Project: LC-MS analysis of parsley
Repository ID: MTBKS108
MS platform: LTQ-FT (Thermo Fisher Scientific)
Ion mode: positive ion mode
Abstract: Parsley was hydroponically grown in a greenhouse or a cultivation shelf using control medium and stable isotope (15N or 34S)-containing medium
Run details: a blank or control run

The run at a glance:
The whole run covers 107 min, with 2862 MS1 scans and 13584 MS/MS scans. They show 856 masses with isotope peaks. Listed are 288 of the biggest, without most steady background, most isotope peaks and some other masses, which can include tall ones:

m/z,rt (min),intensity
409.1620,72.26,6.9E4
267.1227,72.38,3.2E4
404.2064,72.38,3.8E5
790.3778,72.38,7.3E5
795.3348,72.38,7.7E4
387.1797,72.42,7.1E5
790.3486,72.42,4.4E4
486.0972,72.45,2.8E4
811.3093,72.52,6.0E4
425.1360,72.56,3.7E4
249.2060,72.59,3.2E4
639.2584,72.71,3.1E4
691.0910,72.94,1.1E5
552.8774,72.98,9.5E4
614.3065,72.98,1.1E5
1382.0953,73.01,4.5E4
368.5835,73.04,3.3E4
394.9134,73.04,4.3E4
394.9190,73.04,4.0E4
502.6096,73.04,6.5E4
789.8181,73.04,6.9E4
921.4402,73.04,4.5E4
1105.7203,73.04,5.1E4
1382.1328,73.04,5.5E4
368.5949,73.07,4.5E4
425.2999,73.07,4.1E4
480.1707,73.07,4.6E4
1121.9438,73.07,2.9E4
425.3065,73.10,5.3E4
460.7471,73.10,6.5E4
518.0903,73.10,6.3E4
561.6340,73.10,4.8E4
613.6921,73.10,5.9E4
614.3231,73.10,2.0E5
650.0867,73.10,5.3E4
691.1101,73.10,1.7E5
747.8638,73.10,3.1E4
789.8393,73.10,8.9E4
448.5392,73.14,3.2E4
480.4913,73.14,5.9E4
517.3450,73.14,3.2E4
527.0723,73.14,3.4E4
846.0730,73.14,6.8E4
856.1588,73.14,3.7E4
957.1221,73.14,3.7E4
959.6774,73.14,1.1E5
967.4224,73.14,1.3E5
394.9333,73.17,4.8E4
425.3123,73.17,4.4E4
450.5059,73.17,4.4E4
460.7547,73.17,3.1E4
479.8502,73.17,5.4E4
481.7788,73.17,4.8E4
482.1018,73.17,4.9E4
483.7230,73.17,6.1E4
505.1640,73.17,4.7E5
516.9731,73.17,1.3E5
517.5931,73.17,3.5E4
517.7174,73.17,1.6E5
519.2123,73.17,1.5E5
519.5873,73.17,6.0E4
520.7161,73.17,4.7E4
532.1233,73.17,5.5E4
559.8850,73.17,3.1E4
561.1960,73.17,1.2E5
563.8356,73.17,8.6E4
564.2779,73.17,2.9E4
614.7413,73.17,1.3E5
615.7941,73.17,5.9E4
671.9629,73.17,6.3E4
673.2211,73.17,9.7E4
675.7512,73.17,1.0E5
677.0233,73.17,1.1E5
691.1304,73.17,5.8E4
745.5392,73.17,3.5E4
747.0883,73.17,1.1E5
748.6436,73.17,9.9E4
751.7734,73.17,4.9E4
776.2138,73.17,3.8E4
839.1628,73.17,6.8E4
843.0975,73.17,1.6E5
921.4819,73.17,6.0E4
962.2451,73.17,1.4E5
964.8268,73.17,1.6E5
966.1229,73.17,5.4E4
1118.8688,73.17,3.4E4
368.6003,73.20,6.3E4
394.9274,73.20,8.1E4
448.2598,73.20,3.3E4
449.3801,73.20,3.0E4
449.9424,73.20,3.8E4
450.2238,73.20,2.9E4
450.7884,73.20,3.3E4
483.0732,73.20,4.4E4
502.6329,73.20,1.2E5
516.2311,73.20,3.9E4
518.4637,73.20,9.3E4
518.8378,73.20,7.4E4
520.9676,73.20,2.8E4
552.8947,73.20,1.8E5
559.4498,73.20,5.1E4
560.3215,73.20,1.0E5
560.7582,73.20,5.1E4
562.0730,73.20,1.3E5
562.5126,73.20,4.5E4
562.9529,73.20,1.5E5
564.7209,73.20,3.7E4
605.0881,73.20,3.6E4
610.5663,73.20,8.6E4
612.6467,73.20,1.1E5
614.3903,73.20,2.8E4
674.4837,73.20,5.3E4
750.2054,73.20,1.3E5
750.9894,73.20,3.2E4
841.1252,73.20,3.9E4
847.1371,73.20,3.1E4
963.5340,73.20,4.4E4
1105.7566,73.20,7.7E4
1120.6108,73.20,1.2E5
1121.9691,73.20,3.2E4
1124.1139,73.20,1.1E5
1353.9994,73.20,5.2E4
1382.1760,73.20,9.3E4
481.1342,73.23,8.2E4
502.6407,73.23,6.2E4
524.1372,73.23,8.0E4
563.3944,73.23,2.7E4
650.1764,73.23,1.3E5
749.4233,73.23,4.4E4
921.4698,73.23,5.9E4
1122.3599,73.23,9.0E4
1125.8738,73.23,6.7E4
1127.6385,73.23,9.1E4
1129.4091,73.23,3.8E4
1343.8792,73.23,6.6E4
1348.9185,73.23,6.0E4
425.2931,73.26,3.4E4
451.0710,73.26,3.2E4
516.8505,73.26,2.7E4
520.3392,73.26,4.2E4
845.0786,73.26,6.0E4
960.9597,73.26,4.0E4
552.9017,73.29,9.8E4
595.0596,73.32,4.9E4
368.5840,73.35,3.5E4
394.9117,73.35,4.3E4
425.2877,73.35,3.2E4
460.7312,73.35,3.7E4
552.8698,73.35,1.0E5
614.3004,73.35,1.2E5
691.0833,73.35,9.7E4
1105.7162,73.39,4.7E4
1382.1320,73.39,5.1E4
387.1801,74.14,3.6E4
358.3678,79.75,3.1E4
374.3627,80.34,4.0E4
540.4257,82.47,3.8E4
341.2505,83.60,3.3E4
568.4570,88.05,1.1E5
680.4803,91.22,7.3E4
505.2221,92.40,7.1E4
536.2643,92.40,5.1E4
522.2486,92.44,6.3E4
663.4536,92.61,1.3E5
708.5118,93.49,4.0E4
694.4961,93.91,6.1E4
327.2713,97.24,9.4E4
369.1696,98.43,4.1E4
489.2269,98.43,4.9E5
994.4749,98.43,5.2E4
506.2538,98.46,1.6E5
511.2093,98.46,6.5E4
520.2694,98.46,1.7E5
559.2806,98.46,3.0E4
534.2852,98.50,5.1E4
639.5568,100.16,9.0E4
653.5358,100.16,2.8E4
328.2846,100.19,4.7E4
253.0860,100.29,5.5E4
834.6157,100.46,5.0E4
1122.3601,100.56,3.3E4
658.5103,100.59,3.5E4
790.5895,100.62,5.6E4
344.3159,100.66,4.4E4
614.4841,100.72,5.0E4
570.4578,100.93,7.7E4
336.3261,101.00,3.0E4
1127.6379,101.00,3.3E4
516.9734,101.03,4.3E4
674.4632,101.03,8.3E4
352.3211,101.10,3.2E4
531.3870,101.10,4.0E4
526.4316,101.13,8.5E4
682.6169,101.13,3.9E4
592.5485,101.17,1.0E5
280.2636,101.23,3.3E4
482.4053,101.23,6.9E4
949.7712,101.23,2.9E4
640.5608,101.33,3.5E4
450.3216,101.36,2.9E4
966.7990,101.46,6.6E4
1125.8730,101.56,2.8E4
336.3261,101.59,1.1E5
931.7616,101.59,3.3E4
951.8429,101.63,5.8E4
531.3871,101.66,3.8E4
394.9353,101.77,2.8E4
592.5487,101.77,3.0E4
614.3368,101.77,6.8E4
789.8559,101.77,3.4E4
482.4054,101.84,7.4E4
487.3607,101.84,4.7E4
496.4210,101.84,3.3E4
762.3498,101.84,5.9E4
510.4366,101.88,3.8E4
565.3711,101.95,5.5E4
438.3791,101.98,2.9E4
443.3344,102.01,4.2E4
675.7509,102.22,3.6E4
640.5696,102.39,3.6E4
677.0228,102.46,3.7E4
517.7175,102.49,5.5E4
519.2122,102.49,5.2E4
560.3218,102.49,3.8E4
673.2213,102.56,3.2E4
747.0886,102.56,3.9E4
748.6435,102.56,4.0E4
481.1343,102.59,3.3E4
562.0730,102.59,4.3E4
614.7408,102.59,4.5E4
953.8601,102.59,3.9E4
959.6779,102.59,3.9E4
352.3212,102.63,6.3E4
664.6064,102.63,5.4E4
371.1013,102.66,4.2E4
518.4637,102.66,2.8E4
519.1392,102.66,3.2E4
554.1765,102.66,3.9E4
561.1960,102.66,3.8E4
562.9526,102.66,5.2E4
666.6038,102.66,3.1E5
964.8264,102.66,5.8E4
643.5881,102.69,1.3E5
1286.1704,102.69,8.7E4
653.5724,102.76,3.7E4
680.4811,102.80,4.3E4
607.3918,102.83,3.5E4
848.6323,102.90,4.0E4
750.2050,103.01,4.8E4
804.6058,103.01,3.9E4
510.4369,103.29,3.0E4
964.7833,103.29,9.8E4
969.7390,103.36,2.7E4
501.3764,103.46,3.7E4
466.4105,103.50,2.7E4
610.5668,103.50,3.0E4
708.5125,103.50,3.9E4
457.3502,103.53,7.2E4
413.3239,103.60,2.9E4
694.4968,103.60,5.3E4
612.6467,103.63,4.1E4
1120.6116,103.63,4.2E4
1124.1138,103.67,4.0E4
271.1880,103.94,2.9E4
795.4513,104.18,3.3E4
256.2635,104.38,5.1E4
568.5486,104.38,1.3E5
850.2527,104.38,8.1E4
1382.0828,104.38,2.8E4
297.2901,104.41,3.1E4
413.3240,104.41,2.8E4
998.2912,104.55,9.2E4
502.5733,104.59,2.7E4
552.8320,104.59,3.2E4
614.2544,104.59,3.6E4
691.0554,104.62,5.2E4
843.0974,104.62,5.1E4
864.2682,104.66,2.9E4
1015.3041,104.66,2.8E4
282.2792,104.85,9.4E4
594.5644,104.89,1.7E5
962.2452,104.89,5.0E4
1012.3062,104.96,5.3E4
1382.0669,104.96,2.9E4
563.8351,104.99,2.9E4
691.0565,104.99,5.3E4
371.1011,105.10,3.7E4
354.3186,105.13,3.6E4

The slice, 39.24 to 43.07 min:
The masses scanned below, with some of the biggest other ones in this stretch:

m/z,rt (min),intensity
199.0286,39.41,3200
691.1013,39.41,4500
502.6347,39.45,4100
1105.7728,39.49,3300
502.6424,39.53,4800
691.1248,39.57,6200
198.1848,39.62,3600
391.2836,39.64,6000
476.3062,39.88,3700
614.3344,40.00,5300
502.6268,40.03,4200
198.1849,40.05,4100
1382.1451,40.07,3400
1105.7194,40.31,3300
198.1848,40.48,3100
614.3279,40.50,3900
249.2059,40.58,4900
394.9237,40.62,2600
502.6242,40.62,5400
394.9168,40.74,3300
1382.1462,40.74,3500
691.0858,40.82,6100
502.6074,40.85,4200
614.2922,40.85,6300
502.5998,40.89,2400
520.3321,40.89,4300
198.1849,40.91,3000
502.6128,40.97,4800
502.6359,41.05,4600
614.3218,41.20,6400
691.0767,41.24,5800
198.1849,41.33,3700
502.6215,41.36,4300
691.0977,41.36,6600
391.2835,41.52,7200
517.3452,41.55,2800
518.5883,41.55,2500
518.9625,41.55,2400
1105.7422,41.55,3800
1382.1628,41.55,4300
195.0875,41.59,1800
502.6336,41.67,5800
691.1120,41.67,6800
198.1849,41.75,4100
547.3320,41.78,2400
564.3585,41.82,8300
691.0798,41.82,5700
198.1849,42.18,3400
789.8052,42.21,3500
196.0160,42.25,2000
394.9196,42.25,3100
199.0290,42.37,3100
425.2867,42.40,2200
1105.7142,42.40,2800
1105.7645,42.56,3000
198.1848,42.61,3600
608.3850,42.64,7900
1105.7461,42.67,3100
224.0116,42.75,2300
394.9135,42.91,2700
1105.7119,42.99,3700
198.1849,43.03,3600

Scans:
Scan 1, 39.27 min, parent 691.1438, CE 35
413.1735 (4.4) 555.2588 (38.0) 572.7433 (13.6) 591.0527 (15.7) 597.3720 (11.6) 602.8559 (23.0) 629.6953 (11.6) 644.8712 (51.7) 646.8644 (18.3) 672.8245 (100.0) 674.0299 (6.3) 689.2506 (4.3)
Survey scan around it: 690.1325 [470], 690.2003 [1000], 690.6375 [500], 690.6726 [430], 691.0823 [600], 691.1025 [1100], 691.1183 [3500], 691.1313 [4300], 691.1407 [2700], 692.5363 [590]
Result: Likely inorganic or metal-containing ion. The spectrum may be mixed.

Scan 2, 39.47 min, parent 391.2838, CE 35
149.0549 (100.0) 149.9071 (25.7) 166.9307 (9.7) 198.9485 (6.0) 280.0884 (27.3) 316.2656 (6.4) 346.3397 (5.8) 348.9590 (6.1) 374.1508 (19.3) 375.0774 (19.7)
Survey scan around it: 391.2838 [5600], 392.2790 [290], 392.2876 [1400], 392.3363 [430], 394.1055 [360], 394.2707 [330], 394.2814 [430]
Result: Ion formula probably C24H39O4+. A better scan would help confirm this. Some main peaks are unassigned, so the spectrum may be mixed.

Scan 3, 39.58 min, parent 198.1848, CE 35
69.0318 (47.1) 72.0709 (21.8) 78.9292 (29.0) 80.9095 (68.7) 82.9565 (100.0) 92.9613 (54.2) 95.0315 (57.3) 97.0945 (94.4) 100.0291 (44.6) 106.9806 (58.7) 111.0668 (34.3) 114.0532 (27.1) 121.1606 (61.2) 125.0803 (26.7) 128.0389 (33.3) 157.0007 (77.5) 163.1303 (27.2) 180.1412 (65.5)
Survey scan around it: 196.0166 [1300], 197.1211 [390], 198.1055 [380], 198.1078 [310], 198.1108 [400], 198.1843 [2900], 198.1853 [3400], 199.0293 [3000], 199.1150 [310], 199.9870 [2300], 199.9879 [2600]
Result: Ion formula probably C12H24NO+. Some main peaks are unassigned, so the spectrum may be mixed. The spectrum may be mixed.

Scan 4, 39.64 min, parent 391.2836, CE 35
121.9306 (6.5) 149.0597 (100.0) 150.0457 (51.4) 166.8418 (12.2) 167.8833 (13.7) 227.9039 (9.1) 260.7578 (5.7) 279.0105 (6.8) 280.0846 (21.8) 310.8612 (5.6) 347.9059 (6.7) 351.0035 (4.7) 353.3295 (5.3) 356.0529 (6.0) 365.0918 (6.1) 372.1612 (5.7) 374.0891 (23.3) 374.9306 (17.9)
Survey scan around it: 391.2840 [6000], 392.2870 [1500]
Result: Ion formula probably C24H39O4+.
Assigned peaks:
  m/z 149.0597 C9H9O2+

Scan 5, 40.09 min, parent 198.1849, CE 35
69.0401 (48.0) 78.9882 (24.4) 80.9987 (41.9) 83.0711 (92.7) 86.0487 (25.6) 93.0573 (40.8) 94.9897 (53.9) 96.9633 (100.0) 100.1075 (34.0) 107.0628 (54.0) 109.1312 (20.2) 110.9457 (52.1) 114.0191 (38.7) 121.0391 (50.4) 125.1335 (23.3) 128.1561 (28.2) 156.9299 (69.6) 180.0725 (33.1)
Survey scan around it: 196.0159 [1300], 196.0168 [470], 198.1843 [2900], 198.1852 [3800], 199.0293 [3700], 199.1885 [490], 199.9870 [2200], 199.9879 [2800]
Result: Ion formula probably C12H24NO+. Some main peaks are unassigned, so the spectrum may be mixed.

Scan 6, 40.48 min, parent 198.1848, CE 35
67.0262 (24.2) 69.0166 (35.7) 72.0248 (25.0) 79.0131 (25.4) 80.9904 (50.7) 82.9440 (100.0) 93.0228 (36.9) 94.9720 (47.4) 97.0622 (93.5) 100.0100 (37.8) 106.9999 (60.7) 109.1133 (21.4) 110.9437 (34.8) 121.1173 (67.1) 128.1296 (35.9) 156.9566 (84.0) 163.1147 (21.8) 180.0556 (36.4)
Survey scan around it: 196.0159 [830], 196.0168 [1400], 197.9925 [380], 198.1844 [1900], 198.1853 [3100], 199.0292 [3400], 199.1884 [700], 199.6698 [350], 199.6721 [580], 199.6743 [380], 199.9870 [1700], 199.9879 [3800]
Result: Ion formula probably C12H24NO+. Some main peaks are unassigned, so the spectrum may be mixed.

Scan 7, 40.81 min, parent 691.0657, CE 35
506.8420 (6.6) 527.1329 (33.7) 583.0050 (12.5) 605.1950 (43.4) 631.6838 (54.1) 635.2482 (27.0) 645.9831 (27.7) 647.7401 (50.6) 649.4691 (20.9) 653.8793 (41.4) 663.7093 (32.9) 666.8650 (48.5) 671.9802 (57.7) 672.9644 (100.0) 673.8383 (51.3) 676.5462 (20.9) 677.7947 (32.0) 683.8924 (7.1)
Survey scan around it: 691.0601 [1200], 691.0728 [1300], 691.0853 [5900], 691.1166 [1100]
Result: Likely inorganic or metal-containing ion. The spectrum may be mixed.

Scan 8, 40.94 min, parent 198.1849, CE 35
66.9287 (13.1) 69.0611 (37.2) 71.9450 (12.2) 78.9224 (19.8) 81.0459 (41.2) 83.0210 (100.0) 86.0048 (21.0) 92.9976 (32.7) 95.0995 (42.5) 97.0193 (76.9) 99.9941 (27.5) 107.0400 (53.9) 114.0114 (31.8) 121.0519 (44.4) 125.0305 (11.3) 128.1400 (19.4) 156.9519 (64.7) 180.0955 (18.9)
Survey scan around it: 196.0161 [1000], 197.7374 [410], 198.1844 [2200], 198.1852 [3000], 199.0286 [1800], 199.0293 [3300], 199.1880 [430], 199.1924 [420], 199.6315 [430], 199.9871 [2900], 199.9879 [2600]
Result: Ion formula probably C12H24NO+. Some main peaks are unassigned, so the spectrum may be mixed.

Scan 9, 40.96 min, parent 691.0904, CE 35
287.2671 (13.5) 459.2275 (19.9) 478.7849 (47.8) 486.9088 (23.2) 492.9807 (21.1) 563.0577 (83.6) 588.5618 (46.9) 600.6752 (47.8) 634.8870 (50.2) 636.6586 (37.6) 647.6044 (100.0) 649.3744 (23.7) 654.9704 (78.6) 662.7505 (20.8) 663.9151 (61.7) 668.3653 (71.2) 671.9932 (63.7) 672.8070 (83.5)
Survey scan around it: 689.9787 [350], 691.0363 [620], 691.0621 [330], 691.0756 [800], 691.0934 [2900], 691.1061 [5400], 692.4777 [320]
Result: Likely inorganic or metal-containing ion. The spectrum may be mixed.

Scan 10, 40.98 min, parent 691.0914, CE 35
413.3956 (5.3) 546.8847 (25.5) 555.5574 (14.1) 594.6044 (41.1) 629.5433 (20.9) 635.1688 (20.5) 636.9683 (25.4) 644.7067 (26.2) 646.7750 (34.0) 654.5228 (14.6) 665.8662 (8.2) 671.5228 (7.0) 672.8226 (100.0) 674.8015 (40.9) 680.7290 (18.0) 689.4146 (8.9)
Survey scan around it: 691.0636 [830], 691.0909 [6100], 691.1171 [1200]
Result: Likely inorganic or metal-containing ion.

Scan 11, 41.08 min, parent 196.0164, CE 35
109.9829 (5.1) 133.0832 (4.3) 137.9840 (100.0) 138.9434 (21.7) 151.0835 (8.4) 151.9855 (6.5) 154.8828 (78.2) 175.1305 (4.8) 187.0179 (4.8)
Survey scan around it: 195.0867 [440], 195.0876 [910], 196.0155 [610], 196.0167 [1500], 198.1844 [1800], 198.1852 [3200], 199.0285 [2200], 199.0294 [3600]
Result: Likely inorganic or metal-containing ion.

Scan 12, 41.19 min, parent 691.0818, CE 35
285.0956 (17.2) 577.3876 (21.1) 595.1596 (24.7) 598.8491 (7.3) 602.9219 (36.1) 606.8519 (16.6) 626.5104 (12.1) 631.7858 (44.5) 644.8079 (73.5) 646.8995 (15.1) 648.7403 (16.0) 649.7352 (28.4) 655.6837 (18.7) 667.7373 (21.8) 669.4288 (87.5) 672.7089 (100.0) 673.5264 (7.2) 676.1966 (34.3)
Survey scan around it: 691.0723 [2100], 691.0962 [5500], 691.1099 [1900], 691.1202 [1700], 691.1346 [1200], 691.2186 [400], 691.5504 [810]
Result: Likely inorganic or metal-containing ion.

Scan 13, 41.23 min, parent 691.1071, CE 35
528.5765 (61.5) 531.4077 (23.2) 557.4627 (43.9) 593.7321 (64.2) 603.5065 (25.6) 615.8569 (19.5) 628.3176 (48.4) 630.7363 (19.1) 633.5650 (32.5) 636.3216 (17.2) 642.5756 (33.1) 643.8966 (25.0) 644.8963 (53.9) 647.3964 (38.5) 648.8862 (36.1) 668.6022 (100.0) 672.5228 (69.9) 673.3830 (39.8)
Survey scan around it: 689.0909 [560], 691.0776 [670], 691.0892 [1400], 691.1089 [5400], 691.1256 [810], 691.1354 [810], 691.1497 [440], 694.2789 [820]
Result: Likely inorganic or metal-containing ion.

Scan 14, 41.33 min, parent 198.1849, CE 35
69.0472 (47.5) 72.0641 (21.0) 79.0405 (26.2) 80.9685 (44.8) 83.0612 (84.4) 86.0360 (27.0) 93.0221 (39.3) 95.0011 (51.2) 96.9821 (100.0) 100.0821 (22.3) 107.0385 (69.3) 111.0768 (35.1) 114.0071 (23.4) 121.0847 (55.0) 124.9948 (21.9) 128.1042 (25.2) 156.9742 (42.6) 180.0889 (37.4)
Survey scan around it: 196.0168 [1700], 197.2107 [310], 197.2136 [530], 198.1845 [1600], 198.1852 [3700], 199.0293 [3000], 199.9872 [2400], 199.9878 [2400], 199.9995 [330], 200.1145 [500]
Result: Ion formula probably C12H24NO+. Some main peaks are unassigned, so the spectrum may be mixed.

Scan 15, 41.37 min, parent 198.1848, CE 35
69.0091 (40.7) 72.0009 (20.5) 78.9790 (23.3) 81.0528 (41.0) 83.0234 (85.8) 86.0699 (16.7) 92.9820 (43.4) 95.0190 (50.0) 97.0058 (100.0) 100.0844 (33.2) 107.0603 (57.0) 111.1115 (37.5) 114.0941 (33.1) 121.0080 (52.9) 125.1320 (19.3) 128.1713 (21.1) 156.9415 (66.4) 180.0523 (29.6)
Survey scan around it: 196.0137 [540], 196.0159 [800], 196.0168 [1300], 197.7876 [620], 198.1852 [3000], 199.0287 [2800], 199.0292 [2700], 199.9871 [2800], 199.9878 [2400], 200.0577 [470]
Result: By mass alone: 125.1320 C9H17+. No formula scored well. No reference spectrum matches.

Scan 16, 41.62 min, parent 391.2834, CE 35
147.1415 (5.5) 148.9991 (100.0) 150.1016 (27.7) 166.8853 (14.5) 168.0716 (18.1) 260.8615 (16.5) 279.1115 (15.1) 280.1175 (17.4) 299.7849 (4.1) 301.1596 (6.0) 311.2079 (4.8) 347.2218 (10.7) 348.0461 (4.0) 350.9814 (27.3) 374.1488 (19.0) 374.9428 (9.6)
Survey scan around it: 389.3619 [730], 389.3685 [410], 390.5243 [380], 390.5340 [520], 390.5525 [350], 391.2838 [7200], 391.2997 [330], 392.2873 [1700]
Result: Candidate ion formulas, none certain: C19H40ClN4O2+ 0.68. Top candidate: [M+H]+ of C19H39ClN4O2. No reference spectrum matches.

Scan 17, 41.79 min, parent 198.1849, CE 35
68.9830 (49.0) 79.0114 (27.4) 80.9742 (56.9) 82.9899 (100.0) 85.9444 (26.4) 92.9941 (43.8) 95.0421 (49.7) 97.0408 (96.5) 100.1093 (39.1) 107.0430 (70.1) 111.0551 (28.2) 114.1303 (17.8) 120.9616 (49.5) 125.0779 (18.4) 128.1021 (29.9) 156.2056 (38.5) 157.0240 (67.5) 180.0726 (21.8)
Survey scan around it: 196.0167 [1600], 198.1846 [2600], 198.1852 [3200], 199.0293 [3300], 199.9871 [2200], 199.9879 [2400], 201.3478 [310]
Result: No formula scored well. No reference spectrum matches.

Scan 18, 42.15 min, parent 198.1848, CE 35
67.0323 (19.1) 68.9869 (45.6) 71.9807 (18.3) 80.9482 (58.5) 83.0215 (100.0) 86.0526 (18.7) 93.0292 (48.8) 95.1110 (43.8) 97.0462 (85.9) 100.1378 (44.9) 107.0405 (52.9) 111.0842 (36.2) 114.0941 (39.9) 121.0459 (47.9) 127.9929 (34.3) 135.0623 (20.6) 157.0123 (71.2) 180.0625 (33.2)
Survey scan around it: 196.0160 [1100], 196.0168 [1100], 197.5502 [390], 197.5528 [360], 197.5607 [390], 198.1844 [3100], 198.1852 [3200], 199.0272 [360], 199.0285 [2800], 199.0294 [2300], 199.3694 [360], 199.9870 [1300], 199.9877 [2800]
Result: Ion formula probably C12H24NO+. Some main peaks are unassigned, so the spectrum may be mixed. The spectrum may be mixed.

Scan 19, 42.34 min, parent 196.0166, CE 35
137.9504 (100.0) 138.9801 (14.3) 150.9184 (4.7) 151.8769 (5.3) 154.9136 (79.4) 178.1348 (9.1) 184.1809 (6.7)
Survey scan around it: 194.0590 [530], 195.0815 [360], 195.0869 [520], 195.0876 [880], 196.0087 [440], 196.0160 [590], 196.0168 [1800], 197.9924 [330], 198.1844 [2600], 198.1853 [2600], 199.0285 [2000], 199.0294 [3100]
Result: Likely inorganic or metal-containing ion.

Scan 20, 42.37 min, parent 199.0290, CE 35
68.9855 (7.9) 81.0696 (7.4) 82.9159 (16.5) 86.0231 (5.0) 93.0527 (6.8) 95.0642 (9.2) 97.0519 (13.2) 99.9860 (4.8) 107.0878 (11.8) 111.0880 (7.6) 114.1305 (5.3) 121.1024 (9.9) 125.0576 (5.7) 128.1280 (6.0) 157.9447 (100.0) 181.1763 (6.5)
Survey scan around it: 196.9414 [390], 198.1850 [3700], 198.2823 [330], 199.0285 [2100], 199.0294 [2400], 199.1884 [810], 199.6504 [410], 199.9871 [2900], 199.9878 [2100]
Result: By mass alone: 86.0231 C3H4NO2+. No formula scored well. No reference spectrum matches. The spectrum may be mixed.

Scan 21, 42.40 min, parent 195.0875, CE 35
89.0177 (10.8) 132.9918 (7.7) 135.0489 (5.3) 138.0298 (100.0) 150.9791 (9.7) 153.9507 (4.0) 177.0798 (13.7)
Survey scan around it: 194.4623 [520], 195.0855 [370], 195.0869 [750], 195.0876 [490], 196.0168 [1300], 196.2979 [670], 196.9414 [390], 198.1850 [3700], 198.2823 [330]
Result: By mass alone: 138.0298 C5H4N3O2+. Candidate ion formulas, none certain: C8H11N4O2+ 0.22. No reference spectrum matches. The spectrum may be mixed.

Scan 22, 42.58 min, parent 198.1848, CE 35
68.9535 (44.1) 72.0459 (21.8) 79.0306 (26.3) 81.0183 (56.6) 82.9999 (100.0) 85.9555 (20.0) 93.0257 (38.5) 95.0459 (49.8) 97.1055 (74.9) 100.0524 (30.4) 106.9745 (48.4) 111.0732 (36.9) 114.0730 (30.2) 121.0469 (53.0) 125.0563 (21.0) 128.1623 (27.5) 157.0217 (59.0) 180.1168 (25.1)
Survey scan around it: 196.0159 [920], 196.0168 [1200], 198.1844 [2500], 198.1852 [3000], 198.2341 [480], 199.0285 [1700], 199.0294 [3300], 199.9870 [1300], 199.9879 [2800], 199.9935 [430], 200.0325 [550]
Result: Ion formula probably C12H24NO+. Some main peaks are unassigned, so the spectrum may be mixed. The spectrum may be mixed.

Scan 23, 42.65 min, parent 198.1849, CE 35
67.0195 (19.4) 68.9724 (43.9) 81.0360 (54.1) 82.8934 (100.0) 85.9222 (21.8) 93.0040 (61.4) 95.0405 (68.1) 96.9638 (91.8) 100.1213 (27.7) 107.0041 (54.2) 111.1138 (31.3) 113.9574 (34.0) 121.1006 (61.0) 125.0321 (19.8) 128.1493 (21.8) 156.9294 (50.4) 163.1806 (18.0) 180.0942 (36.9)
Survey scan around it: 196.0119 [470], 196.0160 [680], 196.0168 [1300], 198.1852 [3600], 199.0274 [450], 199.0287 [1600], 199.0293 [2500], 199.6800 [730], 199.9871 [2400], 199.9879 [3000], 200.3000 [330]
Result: Ion formula probably C12H24NO+. Some main peaks are unassigned, so the spectrum may be mixed.

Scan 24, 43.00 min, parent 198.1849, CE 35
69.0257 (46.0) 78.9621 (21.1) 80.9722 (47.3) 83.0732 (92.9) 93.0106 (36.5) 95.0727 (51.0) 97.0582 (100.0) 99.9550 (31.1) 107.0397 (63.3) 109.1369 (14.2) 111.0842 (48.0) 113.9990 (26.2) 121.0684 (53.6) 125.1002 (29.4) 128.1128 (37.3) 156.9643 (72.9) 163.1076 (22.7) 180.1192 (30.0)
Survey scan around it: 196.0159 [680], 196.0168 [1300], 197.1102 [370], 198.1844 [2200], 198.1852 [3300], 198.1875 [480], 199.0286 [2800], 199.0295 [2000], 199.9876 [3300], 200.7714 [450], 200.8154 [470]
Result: Ion formula probably C12H24NO+. Some main peaks are unassigned, so the spectrum may be mixed.

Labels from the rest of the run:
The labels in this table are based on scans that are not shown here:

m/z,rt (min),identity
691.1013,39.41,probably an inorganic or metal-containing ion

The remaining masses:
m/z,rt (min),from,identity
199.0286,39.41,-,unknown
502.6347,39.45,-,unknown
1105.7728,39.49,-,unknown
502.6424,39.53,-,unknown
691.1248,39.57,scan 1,probably an inorganic or metal-containing ion
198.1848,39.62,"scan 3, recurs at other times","tentatively C12H24NO+ (the spectrum may be mixed) (perhaps background, or a peak's tail)"
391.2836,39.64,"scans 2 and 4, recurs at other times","tentatively C24H39O4+ (the spectrum may be mixed) (perhaps background, or a peak's tail)"
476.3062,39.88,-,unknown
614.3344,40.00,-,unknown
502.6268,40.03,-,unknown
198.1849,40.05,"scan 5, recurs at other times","tentatively C12H24NO+ (the spectrum may be mixed) (perhaps background, or a peak's tail)"
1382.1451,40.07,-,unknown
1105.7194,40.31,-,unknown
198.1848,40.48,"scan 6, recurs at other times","tentatively C12H24NO+ (the spectrum may be mixed) (perhaps background, or a peak's tail)"
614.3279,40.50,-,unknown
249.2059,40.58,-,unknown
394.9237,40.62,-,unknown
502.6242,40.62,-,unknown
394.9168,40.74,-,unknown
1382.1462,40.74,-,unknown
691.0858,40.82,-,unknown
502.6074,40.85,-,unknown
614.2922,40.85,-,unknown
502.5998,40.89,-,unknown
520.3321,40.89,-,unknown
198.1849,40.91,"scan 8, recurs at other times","tentatively C12H24NO+ (the spectrum may be mixed) (perhaps background, or a peak's tail)"
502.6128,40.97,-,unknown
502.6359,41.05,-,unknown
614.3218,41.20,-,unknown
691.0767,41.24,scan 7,probably an inorganic or metal-containing ion
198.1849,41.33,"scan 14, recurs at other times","tentatively C12H24NO+ (the spectrum may be mixed) (perhaps background, or a peak's tail)"
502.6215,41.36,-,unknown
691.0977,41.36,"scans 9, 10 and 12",probably an inorganic or metal-containing ion
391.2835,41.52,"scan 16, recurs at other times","unknown (perhaps background, or a peak's tail)"
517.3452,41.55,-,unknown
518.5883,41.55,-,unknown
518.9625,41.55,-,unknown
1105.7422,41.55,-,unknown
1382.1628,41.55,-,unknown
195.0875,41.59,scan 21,unknown
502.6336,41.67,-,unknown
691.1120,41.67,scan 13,probably an inorganic or metal-containing ion
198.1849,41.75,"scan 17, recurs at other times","unknown (perhaps background, or a peak's tail)"
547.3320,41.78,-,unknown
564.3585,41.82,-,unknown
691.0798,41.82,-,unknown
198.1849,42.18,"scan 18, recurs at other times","tentatively C12H24NO+ (the spectrum may be mixed) (perhaps background, or a peak's tail)"
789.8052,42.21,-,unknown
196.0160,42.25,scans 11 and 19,probably an inorganic or metal-containing ion
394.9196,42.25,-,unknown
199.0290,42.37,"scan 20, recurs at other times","unknown (perhaps background, or a peak's tail)"
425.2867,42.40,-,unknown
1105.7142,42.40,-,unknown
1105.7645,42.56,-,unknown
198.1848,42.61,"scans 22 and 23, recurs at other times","tentatively C12H24NO+ (the spectrum may be mixed) (perhaps background, or a peak's tail)"
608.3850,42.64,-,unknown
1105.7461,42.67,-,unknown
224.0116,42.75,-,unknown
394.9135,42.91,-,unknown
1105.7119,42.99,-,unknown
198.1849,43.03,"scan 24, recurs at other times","tentatively C12H24NO+ (the spectrum may be mixed) (perhaps background, or a peak's tail)"